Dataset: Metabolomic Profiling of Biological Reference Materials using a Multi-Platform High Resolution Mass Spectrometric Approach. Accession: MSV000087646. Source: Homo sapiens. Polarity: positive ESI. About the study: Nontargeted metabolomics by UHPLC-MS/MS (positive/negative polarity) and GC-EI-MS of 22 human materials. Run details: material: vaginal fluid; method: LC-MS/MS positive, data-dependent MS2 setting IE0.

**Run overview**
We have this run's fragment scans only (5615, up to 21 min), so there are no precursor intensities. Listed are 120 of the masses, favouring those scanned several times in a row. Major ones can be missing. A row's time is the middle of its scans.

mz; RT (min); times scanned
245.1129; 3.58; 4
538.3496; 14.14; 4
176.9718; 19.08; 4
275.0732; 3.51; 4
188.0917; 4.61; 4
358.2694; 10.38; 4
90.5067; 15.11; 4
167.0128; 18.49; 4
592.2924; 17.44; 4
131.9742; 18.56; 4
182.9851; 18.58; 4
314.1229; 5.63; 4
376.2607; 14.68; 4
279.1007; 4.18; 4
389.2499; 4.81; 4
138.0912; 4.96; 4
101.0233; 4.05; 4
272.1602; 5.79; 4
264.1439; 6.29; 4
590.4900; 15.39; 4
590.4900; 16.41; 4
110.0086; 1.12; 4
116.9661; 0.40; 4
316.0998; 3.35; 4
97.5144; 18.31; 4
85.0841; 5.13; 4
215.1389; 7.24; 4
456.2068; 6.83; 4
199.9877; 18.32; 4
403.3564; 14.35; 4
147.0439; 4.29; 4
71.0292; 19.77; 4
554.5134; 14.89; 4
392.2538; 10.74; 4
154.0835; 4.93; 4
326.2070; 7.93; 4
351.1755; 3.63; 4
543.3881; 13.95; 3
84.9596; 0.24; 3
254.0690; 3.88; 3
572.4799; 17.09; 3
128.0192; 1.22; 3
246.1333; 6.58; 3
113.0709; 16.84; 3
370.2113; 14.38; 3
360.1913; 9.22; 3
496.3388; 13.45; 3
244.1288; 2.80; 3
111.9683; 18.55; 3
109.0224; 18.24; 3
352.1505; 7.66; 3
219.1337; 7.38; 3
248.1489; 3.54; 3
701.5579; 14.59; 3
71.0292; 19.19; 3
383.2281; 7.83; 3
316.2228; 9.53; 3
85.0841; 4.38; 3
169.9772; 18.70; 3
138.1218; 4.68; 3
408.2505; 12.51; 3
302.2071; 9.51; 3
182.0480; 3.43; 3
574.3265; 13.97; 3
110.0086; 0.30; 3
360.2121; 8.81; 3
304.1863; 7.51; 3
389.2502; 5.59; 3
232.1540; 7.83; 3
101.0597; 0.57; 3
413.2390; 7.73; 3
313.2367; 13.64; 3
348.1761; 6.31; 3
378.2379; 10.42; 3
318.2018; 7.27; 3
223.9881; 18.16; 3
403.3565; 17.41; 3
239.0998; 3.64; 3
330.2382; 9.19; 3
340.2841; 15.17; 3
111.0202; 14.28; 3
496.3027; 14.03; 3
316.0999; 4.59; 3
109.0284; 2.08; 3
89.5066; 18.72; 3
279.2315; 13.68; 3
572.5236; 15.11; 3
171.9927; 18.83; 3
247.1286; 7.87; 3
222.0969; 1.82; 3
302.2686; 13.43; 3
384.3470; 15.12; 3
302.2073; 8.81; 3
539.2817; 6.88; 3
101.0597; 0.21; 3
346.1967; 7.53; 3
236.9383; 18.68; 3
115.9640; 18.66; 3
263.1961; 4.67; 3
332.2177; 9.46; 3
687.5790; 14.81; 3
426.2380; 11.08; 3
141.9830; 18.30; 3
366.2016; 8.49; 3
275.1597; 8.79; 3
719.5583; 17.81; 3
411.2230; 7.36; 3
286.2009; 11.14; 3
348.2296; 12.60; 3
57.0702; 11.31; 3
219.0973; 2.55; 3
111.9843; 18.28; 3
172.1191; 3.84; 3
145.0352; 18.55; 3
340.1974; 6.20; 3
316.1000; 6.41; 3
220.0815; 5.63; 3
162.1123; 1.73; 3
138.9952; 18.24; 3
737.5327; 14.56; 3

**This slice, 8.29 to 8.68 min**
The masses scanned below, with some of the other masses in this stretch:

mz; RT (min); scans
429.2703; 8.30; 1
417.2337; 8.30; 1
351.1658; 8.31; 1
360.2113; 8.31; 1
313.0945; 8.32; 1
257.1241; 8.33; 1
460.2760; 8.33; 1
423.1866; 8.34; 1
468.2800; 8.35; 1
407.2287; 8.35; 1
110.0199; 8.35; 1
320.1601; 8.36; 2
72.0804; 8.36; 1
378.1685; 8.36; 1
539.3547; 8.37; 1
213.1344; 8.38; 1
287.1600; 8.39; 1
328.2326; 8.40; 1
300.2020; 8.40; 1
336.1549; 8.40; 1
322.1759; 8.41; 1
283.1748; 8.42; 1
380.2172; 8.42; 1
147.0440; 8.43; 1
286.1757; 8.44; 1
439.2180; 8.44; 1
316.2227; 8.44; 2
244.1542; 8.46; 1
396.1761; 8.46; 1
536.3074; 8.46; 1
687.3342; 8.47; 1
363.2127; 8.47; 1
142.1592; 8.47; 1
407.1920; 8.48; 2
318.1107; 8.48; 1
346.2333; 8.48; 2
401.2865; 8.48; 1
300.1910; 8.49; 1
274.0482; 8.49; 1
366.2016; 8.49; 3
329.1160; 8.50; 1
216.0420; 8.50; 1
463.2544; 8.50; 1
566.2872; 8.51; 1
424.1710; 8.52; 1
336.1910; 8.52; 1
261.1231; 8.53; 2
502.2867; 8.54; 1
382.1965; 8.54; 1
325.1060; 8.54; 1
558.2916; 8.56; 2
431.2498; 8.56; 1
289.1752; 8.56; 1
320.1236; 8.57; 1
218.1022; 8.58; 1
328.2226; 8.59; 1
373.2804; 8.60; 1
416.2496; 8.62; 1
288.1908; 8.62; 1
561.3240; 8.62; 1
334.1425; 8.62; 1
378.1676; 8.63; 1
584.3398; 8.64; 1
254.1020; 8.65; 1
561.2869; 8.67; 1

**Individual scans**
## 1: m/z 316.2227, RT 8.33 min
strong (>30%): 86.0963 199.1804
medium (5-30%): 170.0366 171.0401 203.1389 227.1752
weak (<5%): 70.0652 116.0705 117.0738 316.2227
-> Ion C15H30N3O4+, likely [M+H]+ of C15H29N3O4; structure open.
Structure candidates for C15H29N3O4 [M+H]+, most likely first:
Ile-Ile-Ala, CCC(C)C(N)C(=O)NC(C(=O)NC(C)C(=O)O)C(C)CC (0.09)
Leu-Leu-Ala, CC(C)CC(N)C(=O)NC(CC(C)C)C(=O)NC(C)C(=O)O (0.06)
Ile-Leu-Ala, CCC(C)C(N)C(=O)NC(CC(C)C)C(=O)NC(C)C(=O)O (0.06)
Leu-Ile-Ala, CCC(C)C(NC(=O)C(N)CC(C)C)C(=O)NC(C)C(=O)O (0.05)
not listed (0.74)

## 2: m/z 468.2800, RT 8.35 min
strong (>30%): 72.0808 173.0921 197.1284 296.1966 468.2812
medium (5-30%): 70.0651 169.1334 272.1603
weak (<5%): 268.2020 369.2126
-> Ion C22H38N5O6+, likely [M+H]+ of C22H37N5O6; structure open.
Structure candidates for C22H37N5O6 [M+H]+, most likely first:
CC(C)C(N)C(=O)N1CCCC1C(=O)NC(C(=O)N1CCCC1C(=O)NCC(=O)O)C(C)C (in silico) (0.20)
not listed (0.80)

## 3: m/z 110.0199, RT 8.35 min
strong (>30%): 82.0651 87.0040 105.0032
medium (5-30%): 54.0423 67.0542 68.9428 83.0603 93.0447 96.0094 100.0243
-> Likely inorganic or metal-containing ion. A better scan would help confirm this.

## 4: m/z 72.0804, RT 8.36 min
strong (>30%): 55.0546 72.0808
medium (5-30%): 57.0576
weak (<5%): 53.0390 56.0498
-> The ion is C4H10N+.

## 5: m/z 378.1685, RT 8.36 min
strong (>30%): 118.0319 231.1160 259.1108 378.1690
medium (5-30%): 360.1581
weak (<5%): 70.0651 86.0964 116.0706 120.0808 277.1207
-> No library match. Tentative formulas, best first: C15H28N3O6S+ 0.28. Neutral losses: H2O to 360.1581.

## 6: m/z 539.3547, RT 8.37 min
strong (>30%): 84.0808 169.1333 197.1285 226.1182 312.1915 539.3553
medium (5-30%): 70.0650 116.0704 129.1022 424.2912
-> Ion C26H47N6O6+, likely [M+H]+ of C26H46N6O6; structure open. Likely class: Polypeptides.

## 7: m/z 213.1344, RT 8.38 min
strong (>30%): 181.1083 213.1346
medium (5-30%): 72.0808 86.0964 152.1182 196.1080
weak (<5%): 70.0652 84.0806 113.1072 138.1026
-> Ion C9H17N4O2+, likely [M+H]+ of C9H16N4O2; structure open.

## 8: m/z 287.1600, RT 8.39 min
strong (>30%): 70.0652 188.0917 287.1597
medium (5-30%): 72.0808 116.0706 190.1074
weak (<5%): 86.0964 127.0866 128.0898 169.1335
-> Ion C13H23N2O5+, likely [M+H]+ of C13H22N2O5; structure open.

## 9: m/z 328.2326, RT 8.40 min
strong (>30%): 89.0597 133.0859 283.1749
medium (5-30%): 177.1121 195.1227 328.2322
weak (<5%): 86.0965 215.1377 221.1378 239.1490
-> [M+NH4]+ of C14H30O7; best candidate, uncertain: CCOCCOCCOCCOCCOCCOCCO.
Structure candidates for C14H30O7 [M+NH4]+, most likely first:
CCOCCOCCOCCOCCOCCOCCO (0.63)
not listed (0.37)

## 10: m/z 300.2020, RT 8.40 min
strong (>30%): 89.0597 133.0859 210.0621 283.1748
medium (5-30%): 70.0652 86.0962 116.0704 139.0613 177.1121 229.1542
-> The ion is C12H30NO7+. Likely class: Organooxygen compounds.

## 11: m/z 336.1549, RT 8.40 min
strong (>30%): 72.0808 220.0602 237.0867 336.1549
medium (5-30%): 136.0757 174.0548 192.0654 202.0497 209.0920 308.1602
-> Ion C16H22N3O5+, likely [M+H]+ of C16H21N3O5; structure open. Likely class: Carboxylic acids and derivatives.
Structure candidates for C16H21N3O5 [M+H]+, most likely first:
CC(C)C(N)C(=O)NC(CC(=O)c1ccccc1NC=O)C(=O)O (in silico) (0.20)
not listed (0.80)

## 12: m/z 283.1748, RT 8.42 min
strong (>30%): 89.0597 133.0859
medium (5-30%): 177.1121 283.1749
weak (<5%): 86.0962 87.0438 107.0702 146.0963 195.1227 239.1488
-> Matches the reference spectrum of Hexaethylene glycol. Formula C12H26O7, ion [M+H]+, structure C(COCCOCCOCCOCCO)OCCO.

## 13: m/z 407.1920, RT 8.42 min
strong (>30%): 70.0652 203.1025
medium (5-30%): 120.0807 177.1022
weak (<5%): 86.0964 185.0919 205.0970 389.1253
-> Ion C19H27N4O6+, likely [M+H]+ of C19H26N4O6; structure open.
Structure candidates for C19H26N4O6 [M+H]+, most likely first:
NCC(=O)NC(Cc1ccccc1)C(=O)N1CCCC1C(=O)NC(CO)C(=O)O (in silico) (0.22)
not listed (0.78)

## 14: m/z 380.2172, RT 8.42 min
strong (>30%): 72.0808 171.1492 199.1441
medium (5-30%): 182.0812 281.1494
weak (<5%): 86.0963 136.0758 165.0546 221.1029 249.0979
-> [M+H]+ of C19H29N3O5; probably Val-Val-Tyr, CC(C)C(N)C(=O)NC(C(=O)NC(Cc1ccc(O)cc1)C(=O)O)C(C)C or a near isomer. Likely class: Polypeptides.

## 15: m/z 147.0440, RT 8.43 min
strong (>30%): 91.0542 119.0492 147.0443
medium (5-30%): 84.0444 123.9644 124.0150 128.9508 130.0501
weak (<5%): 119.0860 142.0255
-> The ion is C9H7O2+.

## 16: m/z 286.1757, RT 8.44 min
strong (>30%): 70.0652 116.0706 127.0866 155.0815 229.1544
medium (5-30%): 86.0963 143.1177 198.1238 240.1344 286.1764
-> Ion C13H24N3O4+, likely [M+H]+ of C13H23N3O4; structure open.

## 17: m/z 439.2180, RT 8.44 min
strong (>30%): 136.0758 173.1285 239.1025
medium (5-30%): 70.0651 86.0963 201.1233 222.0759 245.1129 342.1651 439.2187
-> Ion C20H31N4O7+, likely [M+H]+ of C20H30N4O7; structure open. Likely class: Polypeptides.
Structure candidates for C20H30N4O7 [M+H]+, most likely first:
O=C(O)CCC(NC(=O)C1CCCN1C(=O)C1CCCN1C(=O)C1CCCN1)C(=O)O (in silico) (0.09)
O=C(O)CCC(NC(=O)C1CCCN1C(=O)C1CCCN1)C(=O)N1CCCC1C(=O)O (in silico) (0.03)
not listed (0.88)

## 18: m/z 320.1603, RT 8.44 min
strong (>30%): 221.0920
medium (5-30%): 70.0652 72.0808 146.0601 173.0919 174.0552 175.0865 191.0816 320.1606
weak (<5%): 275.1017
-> Ion C16H22N3O4+, likely [M+H]+ of C16H21N3O4; structure open. Likely class: Carboxylic acids and derivatives.
Structure candidates for C16H21N3O4 [M+H]+, most likely first:
CC(C)C(N)C(=O)NC(CC1C(=O)Nc2ccccc21)C(=O)O (in silico) (0.11)
not listed (0.89)

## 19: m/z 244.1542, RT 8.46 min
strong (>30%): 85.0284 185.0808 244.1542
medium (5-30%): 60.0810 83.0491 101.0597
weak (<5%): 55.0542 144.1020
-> CAR 5:1, C12H22NO4, [M]+ (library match).

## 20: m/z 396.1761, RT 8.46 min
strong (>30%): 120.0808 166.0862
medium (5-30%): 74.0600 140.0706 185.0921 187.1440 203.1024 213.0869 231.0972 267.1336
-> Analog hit: Glu-Val-Phe | CC(C)C(N=C(O)C(N)CCC(=O)O)C(O)=NC(Cc1ccccc1)C(=O)O | [M+H]+ | delta +1.9793 | +O -CH2. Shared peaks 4, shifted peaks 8. So [M+H]+ of C18H25N3O7. The scaffold is a hypothesis.

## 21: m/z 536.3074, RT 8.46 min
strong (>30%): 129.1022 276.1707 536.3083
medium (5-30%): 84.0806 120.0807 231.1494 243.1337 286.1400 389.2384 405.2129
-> Ion C26H42N5O7+, likely [M+H]+ of C26H41N5O7; structure open.
Structure candidates for C26H41N5O7 [M+H]+, most likely first:
CC(C)CC(NC(=O)C(CCC(=O)O)NC(=O)C(CCCCN)NC(=O)C(N)Cc1ccccc1)C(=O)O (in silico) (0.07)
CCC(C)C(NC(=O)C(CCC(=O)O)NC(=O)C(CCCCN)NC(=O)C(N)Cc1ccccc1)C(=O)O (in silico) (0.03)
not listed (0.90)

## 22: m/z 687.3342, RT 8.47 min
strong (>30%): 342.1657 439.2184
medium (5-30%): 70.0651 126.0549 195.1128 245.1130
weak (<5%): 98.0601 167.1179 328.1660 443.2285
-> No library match. No formula scored well. Small ions: 126.0549 C6H8NO2+, 70.0651 C4H8N+.

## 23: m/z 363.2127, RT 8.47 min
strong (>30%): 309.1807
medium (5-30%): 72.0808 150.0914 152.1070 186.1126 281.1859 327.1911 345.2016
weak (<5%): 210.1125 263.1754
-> Ion C16H31N2O7+, likely [M+H]+ of C16H30N2O7; structure open.

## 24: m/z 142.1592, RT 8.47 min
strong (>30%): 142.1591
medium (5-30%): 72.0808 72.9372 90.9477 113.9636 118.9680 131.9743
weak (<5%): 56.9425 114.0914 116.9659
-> Tentative composition C9H20N+.

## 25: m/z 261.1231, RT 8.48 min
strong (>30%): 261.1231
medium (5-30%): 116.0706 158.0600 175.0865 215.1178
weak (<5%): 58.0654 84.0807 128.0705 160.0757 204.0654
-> Ion C14H17N2O3+, likely [M+H]+ of C14H16N2O3; structure open. Likely class: Carboxylic acids and derivatives.
Structure candidates for C14H16N2O3 [M+H]+, most likely first:
CC1(C)NC(C(=O)O)CC12C(O)=Nc1ccccc12 (in silico) (0.13)
CCC1NC(C(=O)O)CC12C(=O)Nc1ccccc12 (in silico) (0.05)
not listed (0.82)

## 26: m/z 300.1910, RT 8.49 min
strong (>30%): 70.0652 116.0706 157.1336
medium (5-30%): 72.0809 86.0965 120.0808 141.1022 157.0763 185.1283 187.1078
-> Ion C14H26N3O4+, likely [M+H]+ of C14H25N3O4; structure open.
Structure candidates for C14H25N3O4 [M+H]+, most likely first:
Ala-Ile-Pro, CCC(C)C(NC(=O)C(C)N)C(=O)N1CCCC1C(=O)O (0.50)
Ala-Leu-Pro, CC(C)CC(NC(=O)C(C)N)C(=O)N1CCCC1C(=O)O (0.04)
Leu-Ala-Pro, CC(C)CC(N)C(=O)NC(C)C(=O)N1CCCC1C(=O)O (0.03)
not listed (0.43)

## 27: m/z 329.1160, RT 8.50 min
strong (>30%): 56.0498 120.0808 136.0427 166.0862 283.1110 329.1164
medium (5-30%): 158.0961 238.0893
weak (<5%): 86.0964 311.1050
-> Ion C14H21N2O5S+, likely [M+H]+ of C14H20N2O5S; structure open. Likely class: Carboxylic acids and derivatives.
Structure candidates for C14H20N2O5S [M+H]+, most likely first:
CS(=O)(=O)CCC(N)C(=O)NC(Cc1ccccc1)C(=O)O (in silico) (0.19)
not listed (0.81)

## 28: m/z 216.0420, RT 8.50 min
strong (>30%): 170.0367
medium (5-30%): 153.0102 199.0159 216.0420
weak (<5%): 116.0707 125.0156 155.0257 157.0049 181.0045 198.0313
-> [M+H]+ of 3-Chlorotyrosine (C9H10ClNO3); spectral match. NC(Cc1ccc(O)c(Cl)c1)C(=O)O

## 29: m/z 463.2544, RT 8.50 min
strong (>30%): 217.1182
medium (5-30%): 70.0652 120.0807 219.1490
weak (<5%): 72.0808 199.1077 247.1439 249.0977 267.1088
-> The ion is C23H35N4O6+.

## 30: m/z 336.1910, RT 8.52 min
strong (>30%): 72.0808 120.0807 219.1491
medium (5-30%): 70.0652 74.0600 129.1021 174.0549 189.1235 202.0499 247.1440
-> Ion C17H26N3O4+, likely [M+H]+ of C17H25N3O4; structure open.
Structure candidates for C17H25N3O4 [M+H]+, most likely first:
Phe-Val-Ala, CC(NC(=O)C(NC(=O)C(N)Cc1ccccc1)C(C)C)C(=O)O (0.45)
Phe-Ala-Val, CC(NC(=O)C(N)Cc1ccccc1)C(=O)NC(C(=O)O)C(C)C (0.08)
not listed (0.47)

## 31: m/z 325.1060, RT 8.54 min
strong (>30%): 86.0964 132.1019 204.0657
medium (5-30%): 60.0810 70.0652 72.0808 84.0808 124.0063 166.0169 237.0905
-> Ion C11H21N2O7S+, likely [M+H]+ of C11H20N2O7S; structure open. Likely class: Carboxylic acids and derivatives.

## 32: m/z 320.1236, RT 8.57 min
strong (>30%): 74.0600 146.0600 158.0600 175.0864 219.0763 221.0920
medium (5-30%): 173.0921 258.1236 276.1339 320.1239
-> Ion C15H18N3O5+, likely [M+H]+ of C15H17N3O5; structure open.

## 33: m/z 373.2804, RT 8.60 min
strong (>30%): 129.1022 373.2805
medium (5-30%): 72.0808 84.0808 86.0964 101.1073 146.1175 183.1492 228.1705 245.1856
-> Tentatively Lys-Ile-Leu, CCC(C)C(NC(=O)C(N)CCCCN)C(=O)NC(CC(C)C)C(=O)O or a related isomer (C18H36N4O4, [M+H]+). Likely class: Polypeptides.

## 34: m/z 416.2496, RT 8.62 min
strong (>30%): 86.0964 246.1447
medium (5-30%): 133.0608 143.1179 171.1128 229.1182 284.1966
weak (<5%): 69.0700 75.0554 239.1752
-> Ion C18H34N5O6+, likely [M+H]+ of C18H33N5O6; structure open.

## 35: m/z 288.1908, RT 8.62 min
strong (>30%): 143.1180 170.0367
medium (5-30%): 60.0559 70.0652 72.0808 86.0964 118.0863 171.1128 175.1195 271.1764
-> Ion C13H26N3O4+, likely [M+H]+ of C13H25N3O4; structure open. A better scan would help confirm this.
Structure candidates for C13H25N3O4 [M+H]+, most likely first:
Gly-Ile-Val, CCC(C)C(NC(=O)CN)C(=O)NC(C(=O)O)C(C)C (0.19)
Gly-Leu-Val, CC(C)CC(NC(=O)CN)C(=O)NC(C(=O)O)C(C)C (0.06)
not listed (0.75)

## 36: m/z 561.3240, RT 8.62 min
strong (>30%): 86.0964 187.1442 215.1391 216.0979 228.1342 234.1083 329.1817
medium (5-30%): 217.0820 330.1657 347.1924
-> Ion C24H45N6O9+, likely [M+H]+ of C24H44N6O9; structure open. Likely class: Carboxylic acids and derivatives.

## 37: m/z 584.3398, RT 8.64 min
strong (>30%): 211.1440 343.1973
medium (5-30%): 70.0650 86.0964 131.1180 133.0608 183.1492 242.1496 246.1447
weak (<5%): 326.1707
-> Ion C26H46N7O8+, likely [M+H]+ of C26H45N7O8; structure open. Likely class: Polypeptides.

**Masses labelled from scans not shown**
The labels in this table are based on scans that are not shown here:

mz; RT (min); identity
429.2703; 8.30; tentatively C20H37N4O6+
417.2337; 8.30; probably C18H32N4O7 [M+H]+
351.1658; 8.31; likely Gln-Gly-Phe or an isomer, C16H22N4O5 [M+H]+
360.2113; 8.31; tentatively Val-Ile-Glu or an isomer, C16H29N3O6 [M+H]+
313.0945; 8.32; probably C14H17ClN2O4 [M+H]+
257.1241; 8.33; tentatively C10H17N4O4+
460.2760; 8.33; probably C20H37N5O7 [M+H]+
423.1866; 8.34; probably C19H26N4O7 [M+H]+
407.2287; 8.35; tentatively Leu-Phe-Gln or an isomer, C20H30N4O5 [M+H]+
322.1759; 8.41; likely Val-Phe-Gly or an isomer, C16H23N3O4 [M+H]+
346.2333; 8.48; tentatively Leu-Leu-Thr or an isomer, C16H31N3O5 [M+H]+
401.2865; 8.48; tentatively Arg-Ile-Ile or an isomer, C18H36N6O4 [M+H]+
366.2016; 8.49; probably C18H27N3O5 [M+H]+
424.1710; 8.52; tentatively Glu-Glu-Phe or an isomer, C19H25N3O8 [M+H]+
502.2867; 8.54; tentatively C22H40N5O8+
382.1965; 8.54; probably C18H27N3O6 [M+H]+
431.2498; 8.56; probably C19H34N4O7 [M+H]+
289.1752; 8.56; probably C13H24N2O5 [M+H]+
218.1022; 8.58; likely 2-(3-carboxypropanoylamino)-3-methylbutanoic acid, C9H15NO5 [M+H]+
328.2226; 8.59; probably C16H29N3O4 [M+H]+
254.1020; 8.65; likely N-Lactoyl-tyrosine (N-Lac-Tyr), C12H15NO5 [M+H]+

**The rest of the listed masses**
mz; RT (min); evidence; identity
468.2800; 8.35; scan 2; probably C22H37N5O6 [M+H]+
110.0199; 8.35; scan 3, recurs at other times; probably an inorganic or metal-containing ion (perhaps background, or a peak's tail)
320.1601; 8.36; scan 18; probably C16H21N3O4 [M+H]+
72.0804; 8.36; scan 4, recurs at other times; C4H10N+ (perhaps background, or a peak's tail)
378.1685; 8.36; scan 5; no label
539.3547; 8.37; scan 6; probably C26H46N6O6 [M+H]+
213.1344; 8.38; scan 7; probably C9H16N4O2 [M+H]+
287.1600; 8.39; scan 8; probably C13H22N2O5 [M+H]+
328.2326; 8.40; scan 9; tentatively CCOCCOCCOCCOCCOCCOCCO, C14H30O7 [M+NH4]+, usually a lab contaminant
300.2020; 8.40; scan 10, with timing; probably [M+NH4]+ of the molecule that gives 283.1748 (putatively Hexaethylene glycol), usually a lab contaminant
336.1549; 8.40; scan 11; probably C16H21N3O5 [M+H]+
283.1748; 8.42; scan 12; putatively Hexaethylene glycol, C12H26O7 [M+H]+, usually a lab contaminant
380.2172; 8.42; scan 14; likely Val-Val-Tyr or an isomer, C19H29N3O5 [M+H]+
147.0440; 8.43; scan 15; C9H7O2+
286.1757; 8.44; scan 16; probably C13H23N3O4 [M+H]+
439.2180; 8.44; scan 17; probably C20H30N4O7 [M+H]+
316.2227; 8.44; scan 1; probably C15H29N3O4 [M+H]+
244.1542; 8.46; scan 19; putatively CAR 5:1, C12H22NO4 [M]+
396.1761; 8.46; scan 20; probably C18H25N3O7 [M+H]+
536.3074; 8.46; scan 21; probably C26H41N5O7 [M+H]+
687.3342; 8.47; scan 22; no label
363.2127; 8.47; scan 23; probably C16H30N2O7 [M+H]+
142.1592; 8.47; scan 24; tentatively C9H20N+
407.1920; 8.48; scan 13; probably C19H26N4O6 [M+H]+
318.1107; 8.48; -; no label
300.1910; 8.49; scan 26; probably C14H25N3O4 [M+H]+
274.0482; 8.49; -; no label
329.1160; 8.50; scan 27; probably C14H20N2O5S [M+H]+
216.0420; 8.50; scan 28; putatively 3-Chlorotyrosine, C9H10ClNO3 [M+H]+
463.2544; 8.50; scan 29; C23H35N4O6+
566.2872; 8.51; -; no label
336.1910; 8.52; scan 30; probably C17H25N3O4 [M+H]+
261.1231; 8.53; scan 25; probably C14H16N2O3 [M+H]+
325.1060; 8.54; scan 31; probably C11H20N2O7S [M+H]+
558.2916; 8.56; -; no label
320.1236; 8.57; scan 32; probably C15H17N3O5 [M+H]+
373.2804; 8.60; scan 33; tentatively Lys-Ile-Leu or an isomer, C18H36N4O4 [M+H]+
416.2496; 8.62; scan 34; probably C18H33N5O6 [M+H]+
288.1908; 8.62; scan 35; probably C13H25N3O4 [M+H]+
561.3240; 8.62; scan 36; probably C24H44N6O9 [M+H]+
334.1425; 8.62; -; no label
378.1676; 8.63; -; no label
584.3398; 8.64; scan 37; probably C26H45N7O8 [M+H]+
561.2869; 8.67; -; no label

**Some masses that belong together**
- At 8.42 min, 2 masses probably come from one molecule, putatively Hexaethylene glycol (C12H26O7), usually a lab contaminant: 283.1748 [M+H]+ and 300.2020 [M+NH4]+.